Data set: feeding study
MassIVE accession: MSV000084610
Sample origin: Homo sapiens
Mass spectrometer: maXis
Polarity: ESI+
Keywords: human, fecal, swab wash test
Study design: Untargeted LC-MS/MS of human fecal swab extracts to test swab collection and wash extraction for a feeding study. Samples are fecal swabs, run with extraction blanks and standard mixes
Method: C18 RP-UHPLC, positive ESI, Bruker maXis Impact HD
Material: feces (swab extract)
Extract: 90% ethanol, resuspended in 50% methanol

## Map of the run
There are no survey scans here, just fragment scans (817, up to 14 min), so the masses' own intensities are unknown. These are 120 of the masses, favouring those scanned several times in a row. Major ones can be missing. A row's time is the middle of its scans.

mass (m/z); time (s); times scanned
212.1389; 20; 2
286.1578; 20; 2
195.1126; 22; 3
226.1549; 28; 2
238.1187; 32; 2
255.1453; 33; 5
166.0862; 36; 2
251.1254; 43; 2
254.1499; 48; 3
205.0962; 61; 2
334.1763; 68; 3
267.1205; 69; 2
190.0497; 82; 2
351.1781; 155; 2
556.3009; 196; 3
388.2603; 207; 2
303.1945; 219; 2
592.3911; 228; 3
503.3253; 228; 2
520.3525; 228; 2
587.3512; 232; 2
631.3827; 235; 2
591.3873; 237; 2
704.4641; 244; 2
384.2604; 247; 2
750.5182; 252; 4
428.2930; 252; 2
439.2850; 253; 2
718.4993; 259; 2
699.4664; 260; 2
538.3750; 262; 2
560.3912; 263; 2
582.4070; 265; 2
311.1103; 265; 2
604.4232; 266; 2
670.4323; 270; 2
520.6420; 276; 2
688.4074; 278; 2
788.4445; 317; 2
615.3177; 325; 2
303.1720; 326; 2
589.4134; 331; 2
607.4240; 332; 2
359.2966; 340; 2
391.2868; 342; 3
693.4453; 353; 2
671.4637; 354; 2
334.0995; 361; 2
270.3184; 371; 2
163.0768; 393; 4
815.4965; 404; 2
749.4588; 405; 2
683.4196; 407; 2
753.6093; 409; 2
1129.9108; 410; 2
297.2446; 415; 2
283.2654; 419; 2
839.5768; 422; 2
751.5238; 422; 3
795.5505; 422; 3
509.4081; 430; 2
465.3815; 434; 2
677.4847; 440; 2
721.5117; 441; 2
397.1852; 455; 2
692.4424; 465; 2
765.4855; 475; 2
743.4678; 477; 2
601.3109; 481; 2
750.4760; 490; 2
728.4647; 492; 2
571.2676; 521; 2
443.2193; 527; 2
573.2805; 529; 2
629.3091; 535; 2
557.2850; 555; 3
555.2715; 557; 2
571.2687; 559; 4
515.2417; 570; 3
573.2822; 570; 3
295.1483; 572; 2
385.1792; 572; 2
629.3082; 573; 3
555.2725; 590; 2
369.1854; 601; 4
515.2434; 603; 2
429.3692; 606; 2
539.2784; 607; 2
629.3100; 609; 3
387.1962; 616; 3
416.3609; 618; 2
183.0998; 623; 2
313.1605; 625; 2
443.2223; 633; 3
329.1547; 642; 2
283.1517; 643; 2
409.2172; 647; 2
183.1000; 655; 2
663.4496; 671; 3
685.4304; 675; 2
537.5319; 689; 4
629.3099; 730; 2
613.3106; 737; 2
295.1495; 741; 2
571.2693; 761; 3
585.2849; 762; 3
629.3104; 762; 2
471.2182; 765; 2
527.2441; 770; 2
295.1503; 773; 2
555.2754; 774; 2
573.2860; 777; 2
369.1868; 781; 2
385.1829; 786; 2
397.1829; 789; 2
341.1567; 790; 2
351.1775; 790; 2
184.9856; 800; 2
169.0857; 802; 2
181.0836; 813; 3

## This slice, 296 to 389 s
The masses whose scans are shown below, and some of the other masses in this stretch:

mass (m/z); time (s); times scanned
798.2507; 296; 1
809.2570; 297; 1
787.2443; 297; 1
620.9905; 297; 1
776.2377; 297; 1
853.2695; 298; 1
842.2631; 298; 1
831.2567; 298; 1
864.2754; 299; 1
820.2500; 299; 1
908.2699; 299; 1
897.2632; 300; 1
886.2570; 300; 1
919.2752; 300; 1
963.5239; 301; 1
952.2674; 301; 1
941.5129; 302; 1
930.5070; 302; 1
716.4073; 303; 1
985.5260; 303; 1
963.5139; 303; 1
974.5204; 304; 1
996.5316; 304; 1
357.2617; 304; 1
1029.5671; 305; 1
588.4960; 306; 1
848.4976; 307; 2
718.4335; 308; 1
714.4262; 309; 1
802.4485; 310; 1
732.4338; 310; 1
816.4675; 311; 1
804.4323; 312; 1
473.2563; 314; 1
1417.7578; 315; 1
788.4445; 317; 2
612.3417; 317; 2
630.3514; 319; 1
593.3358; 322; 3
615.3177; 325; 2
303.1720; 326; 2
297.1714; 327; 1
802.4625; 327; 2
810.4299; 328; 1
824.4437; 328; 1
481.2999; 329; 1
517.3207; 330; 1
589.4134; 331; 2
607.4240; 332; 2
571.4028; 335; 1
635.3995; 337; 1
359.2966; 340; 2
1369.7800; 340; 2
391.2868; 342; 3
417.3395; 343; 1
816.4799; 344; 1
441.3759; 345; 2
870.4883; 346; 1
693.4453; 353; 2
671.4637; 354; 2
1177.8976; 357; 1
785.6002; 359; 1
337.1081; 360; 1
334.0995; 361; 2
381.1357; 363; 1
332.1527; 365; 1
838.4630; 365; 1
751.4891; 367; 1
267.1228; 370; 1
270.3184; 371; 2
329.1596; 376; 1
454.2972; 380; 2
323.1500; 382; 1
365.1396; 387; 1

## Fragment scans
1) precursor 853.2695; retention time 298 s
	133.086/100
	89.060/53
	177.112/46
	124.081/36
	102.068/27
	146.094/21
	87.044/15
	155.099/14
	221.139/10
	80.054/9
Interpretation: By mass alone: 89.060 C4H9O2+, 87.044 C4H7O2+. Possible markers: 89.060 (polyethylene glycol unit).

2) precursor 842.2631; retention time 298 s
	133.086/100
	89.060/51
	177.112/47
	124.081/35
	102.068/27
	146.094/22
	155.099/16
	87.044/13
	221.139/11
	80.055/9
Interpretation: By mass alone: 89.060 C4H9O2+, 87.044 C4H7O2+. Possible markers: 89.060 (polyethylene glycol unit).

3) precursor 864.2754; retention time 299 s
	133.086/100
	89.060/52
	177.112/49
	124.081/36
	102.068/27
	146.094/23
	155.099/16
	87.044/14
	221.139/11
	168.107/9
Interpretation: By mass alone: 89.060 C4H9O2+, 87.044 C4H7O2+. Possible markers: 89.060 (polyethylene glycol unit).

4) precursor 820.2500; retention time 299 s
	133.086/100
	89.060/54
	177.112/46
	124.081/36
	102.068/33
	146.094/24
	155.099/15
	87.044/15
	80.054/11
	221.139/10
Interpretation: By mass alone: 89.060 C4H9O2+, 87.044 C4H7O2+. Possible markers: 89.060 (polyethylene glycol unit).

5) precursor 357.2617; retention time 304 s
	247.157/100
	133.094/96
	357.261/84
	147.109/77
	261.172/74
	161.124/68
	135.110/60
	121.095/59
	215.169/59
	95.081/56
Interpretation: Unknown.

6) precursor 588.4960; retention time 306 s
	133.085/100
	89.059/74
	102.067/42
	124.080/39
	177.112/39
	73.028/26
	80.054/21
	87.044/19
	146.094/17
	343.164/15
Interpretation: By mass alone: 89.059 C4H9O2+, 87.044 C4H7O2+, 73.028 C3H5O2+. Possible markers: 89.059 (polyethylene glycol unit).

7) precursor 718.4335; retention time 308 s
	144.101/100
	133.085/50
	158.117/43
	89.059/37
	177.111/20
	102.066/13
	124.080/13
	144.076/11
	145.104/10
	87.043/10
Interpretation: By mass alone: 89.059 C4H9O2+, 87.043 C4H7O2+. Possible markers: 89.059 (polyethylene glycol unit).

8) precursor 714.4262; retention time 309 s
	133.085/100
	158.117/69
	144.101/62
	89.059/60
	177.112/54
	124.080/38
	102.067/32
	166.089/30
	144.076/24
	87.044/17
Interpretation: By mass alone: 89.059 C4H9O2+, 87.044 C4H7O2+. Possible markers: 89.059 (polyethylene glycol unit).

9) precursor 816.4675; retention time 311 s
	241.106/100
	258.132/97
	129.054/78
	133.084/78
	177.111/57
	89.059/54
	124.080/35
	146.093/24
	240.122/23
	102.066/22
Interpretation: By mass alone: 89.059 C4H9O2+. Possible markers: 89.059 (polyethylene glycol unit).

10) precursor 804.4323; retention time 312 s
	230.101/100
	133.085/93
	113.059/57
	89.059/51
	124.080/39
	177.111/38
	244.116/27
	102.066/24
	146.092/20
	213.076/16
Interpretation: By mass alone: 89.059 C4H9O2+. Possible markers: 89.059 (polyethylene glycol unit).

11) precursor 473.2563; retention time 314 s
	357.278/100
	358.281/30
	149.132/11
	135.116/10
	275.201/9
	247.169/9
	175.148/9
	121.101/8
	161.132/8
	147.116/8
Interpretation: Composition C24H41O7S+; not identified further. Much of the strong signal is not assigned to this ion.

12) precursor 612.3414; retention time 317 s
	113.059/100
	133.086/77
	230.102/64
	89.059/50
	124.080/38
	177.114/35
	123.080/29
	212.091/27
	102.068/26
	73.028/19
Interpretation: By mass alone: 89.059 C4H9O2+, 73.028 C3H5O2+. Possible markers: 89.059 (polyethylene glycol unit).

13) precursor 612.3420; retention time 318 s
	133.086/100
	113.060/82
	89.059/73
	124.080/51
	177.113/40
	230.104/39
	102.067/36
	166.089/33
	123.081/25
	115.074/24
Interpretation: By mass alone: 89.059 C4H9O2+. Possible markers: 89.059 (polyethylene glycol unit).

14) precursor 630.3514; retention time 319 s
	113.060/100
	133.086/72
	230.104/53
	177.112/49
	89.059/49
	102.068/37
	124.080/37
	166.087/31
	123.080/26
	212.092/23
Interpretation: By mass alone: 89.059 C4H9O2+. Possible markers: 89.059 (polyethylene glycol unit).

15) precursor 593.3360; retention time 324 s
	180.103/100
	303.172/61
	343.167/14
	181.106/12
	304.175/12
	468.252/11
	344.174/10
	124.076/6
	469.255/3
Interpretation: Tentative composition C33H45N4O6+. Another ion of the same compound would help confirm this.
Fragment ions:
  303.172 C17H23N2O3+
  180.103 C10H14NO2+
  124.076 C7H10NO+

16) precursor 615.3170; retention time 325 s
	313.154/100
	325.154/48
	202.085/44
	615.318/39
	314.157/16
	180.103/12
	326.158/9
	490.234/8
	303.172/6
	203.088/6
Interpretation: [M+Na]+ of C33H44N4O6; best candidate, uncertain: Urobilinogen, CCC1=C(C)C(Cc2[nH]c(Cc3[nH]c(CC4NC(=O)C(C)=C4CC)c(C)c3CCC(=O)O)c(CCC(=O)O)c2C)NC1=O.
Chance of each structure for C33H44N4O6 [M+Na]+:
  Urobilinogen, CCC1=C(C)C(Cc2[nH]c(Cc3[nH]c(CC4NC(=O)C(C)=C4CC)c(C)c3CCC(=O)O)c(CCC(=O)O)c2C)NC1=O (55%)
  CCC1=C(C)C(Cc2[nH]c(Cc3[nH]c(CC4NC(=O)C(CC)=C4C)c(C)c3CCC(=O)O)c(CCC(=O)O)c2C)NC1=O (16%)
  none of these (29%)

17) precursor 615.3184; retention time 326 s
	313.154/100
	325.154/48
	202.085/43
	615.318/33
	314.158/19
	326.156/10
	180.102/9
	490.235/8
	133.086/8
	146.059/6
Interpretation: [M+Na]+ of C33H44N4O6; best candidate, uncertain: Urobilinogen, CCC1=C(C)C(Cc2[nH]c(Cc3[nH]c(CC4NC(=O)C(C)=C4CC)c(C)c3CCC(=O)O)c(CCC(=O)O)c2C)NC1=O. Likely class: Tetrapyrroles and derivatives.
Chance of each structure for C33H44N4O6 [M+Na]+:
  Urobilinogen, CCC1=C(C)C(Cc2[nH]c(Cc3[nH]c(CC4NC(=O)C(C)=C4CC)c(C)c3CCC(=O)O)c(CCC(=O)O)c2C)NC1=O (54%)
  CCC1=C(C)C(Cc2[nH]c(Cc3[nH]c(CC4NC(=O)C(CC)=C4C)c(C)c3CCC(=O)O)c(CCC(=O)O)c2C)NC1=O (16%)
  none of these (30%)

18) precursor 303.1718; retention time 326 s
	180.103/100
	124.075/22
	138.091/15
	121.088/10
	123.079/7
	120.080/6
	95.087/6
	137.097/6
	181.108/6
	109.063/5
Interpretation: Tentative composition C17H23N2O3+.
Fragment ions:
  180.103 C10H14NO2+
  138.091 C8H12NO+
  137.097 C9H13O+
  124.075 C7H10NO+
  120.080 C8H10N+
  109.063 C7H9O+
  95.087 C7H11+

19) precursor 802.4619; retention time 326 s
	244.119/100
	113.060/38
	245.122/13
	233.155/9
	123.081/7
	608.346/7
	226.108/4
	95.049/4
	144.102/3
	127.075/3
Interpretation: Ion C40H68NO15+, likely [M+H]+ of C40H67NO15; structure open.
Fragment ions:
  244.119 C11H18NO5+
  233.155 C15H21O2+
  113.060 C6H9O2+

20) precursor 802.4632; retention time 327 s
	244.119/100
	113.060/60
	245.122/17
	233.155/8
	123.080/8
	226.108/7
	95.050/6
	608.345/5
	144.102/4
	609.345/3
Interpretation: Ion C40H68NO15+, likely [M+H]+ of C40H67NO15; structure open. Likely class: Organooxygen compounds.
Fragment ions:
  244.119 C11H18NO5+
  233.155 C15H21O2+
  226.108 C11H16NO4+
  144.102 C7H14NO2+
  113.060 C6H9O2+
  95.050 C6H7O+

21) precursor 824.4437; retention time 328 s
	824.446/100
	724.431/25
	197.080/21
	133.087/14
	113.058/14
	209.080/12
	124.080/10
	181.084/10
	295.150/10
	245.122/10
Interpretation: Appears at about the same time as scan 19, and the two masses fit one molecule, C40H67NO15, as [M+H]+ there and [M+Na]+ here. That would make the ion C40H67NNaO15+.
Fragment ions:
  824.446 C40H67NNaO15+ precursor
  181.084 C8H14NaO3+
  133.087 C6H13O3+
  113.058 C4H10NaO2+

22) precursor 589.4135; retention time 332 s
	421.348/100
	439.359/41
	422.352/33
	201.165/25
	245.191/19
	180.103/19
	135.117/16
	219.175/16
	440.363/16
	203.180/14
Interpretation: Ion C35H57O7+, likely [M+H]+ of C35H56O7; structure open.
Fragment ions:
  439.359 C30H47O2+
  421.348 C30H45O+
  245.191 C17H25O+
  219.175 C15H23O+
  203.180 C15H23+
  201.165 C15H21+
  135.117 C10H15+

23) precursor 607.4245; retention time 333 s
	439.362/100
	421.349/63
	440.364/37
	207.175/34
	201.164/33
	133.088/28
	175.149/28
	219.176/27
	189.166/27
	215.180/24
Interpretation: Ion C35H59O8+, likely [M+H]+ of C35H58O8; structure open. Likely class: Prenol lipids. This scan alone may not settle the call.
Fragment ions:
  439.362 C30H47O2+
  219.176 C15H23O+
  215.180 C16H23+
  207.175 C14H23O+
  201.164 C15H21+
  189.166 C14H21+
  175.149 C13H19+

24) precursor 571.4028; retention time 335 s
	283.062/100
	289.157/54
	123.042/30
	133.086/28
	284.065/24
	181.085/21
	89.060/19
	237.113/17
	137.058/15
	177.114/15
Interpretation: Composition C35H55O6+; not identified further. Another ion of the same compound would help confirm this.
Fragment ions:
  289.157 C21H21O+
  237.113 C13H17O4+
  181.085 C10H13O3+

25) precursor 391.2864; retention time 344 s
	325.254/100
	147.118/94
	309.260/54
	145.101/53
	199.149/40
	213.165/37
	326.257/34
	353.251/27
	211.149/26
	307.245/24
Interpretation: [M+H]+ of C24H38O4; best candidate, uncertain: 12-Ketolithocholic acid, CC(CCC(=O)O)C1CCC2C3CCC4CC(O)CCC4(C)C3CC(=O)C12C. Likely class: Steroids and steroid derivatives.
Fragment ions:
  325.254 C23H33O+
  309.260 C23H33+
  307.245 C23H31+
  213.165 C16H21+
  211.149 C16H19+
  199.149 C15H19+
  147.118 C11H15+
  145.101 C11H13+
Chance of each structure for C24H38O4 [M+H]+:
  12-Ketolithocholic acid, CC(CCC(=O)O)C1CCC2C3CCC4CC(O)CCC4(C)C3CC(=O)C12C (51%)
  7beta-Hydroxy-12-oxo-5beta-cholan-24-oic Acid, CC(CCC(=O)O)C1CCC2C3C(O)CC4CCCCC4(C)C3CC(=O)C12C (4%)
  none of these (45%)

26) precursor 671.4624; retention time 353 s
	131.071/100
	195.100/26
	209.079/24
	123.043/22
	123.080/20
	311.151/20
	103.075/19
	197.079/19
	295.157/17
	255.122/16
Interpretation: Not annotated.

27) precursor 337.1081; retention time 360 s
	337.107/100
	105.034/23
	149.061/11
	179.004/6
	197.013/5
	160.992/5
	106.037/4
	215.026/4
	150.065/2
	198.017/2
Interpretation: Likely Diethylene glycol dibenzoate, O=C(OCCOCCOC(=O)c1ccccc1)c1ccccc1 (C18H18O5, [M+Na]+). Likely class: Benzene and substituted derivatives.
Fragment ions:
  337.107 C18H18NaO5+ precursor
  149.061 C9H9O2+ (*CCOC(=O)c1ccccc1)
  105.034 C7H5O+ benzoyl
Chance of each structure for C18H18O5 [M+Na]+:
  Diethylene glycol dibenzoate, O=C(OCCOCCOC(=O)c1ccccc1)c1ccccc1 (87%)
  none of these (13%)

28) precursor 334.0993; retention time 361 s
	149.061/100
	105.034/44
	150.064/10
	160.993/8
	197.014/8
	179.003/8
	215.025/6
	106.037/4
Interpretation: No confident match or formula.

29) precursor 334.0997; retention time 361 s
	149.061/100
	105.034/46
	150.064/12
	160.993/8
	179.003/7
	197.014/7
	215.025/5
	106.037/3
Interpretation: Unknown.

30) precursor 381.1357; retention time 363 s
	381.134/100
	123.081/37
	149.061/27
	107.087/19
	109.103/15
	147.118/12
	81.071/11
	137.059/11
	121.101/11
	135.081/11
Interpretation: Ranked ion formulas (unconfirmed): C15H26O9P+, score 0.18. By mass alone: 109.103 C8H13+, 107.087 C8H11+, 81.071 C6H9+.

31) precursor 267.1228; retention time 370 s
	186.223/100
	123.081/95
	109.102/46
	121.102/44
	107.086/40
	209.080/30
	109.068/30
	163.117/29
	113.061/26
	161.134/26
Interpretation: Unassigned.

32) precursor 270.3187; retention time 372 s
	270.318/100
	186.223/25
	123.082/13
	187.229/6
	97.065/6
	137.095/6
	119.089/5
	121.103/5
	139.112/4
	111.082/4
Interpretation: Tentative composition C18H40N+.

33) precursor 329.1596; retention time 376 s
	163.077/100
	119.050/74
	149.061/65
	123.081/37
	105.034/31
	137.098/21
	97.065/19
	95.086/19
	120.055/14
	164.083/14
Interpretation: Tentative composition C16H25O7+. Another ion of the same compound would help confirm this.
Fragment ions:
  163.077 C10H11O2+
  149.061 C9H9O2+
  137.098 C9H13O+
  119.050 C8H7O+
  105.034 C7H5O+
  97.065 C6H9O+
  95.086 C7H11+

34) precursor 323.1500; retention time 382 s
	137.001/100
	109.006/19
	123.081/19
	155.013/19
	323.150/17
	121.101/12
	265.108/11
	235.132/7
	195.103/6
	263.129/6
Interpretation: Tentative composition C15H24NaO6+. The call may need more than this one scan.
Fragment ions:
  323.150 C15H24NaO6+ precursor
  195.103 C11H15O3+

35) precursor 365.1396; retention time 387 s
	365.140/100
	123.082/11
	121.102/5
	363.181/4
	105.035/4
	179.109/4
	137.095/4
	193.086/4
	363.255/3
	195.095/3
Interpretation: No annotation.

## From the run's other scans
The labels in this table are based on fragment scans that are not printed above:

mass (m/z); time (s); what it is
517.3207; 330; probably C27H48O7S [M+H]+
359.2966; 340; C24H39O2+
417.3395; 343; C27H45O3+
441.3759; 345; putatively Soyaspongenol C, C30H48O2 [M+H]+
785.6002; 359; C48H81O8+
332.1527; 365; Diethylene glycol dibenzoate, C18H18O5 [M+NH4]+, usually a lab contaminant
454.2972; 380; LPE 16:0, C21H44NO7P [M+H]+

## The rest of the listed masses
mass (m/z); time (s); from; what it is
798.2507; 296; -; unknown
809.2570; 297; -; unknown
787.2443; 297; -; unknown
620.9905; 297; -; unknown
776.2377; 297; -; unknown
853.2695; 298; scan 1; unknown
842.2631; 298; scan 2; unknown
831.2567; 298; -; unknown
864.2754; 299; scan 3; unknown
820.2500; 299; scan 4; unknown
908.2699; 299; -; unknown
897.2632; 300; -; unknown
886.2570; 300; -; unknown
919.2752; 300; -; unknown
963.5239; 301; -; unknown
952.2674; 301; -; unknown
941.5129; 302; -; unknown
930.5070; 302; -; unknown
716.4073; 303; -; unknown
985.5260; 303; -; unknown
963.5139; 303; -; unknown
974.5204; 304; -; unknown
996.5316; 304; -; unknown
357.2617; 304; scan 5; unknown
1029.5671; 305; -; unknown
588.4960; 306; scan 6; unknown
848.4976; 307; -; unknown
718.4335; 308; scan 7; unknown
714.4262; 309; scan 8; unknown
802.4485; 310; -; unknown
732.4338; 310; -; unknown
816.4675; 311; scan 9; unknown
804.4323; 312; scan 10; unknown
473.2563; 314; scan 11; probably C24H41O7S+ (the spectrum may be mixed)
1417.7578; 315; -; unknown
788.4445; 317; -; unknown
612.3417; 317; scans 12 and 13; unknown
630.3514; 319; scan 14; unknown
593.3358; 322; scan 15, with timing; probably [M+H]+ of the molecule that gives 615.3177 (tentatively Urobilinogen)
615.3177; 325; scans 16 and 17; tentatively Urobilinogen, C33H44N4O6 [M+Na]+
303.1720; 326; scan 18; tentatively C17H23N2O3+
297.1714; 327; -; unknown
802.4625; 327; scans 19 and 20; probably C40H67NO15 [M+H]+
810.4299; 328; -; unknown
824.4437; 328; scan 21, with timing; probably [M+Na]+ of the molecule that gives 802.4625 (C40H67NO15)
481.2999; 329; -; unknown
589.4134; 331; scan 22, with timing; probably [M+H-H2O]+ of the molecule that gives 607.4240 (C35H58O8)
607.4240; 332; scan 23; probably C35H58O8 [M+H]+
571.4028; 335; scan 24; probably C35H55O6+
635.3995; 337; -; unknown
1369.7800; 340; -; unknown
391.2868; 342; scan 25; tentatively 12-Ketolithocholic acid, C24H38O4 [M+H]+
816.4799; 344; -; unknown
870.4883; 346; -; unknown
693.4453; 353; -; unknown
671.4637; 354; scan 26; unknown
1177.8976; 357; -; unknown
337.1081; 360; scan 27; likely Diethylene glycol dibenzoate, C18H18O5 [M+Na]+, usually a lab contaminant
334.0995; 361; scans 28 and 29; unknown
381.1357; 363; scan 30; unknown
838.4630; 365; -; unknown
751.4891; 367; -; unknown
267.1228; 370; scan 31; unknown
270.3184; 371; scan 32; tentatively C18H40N+
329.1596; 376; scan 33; tentatively C16H25O7+
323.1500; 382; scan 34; tentatively C15H24NaO6+
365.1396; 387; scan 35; unknown

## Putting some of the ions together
- At 325 s, 2 masses probably come from one molecule, tentatively Urobilinogen (C33H44N4O6): 615.3177 [M+Na]+ and 593.3358 [M+H]+.
- At 327 s, 2 masses probably come from one molecule, C40H67NO15: 802.4625 [M+H]+ and 824.4437 [M+Na]+.
- At 332 s, 2 masses probably come from one molecule, C35H58O8: 607.4240 [M+H]+ and 589.4134 [M+H-H2O]+.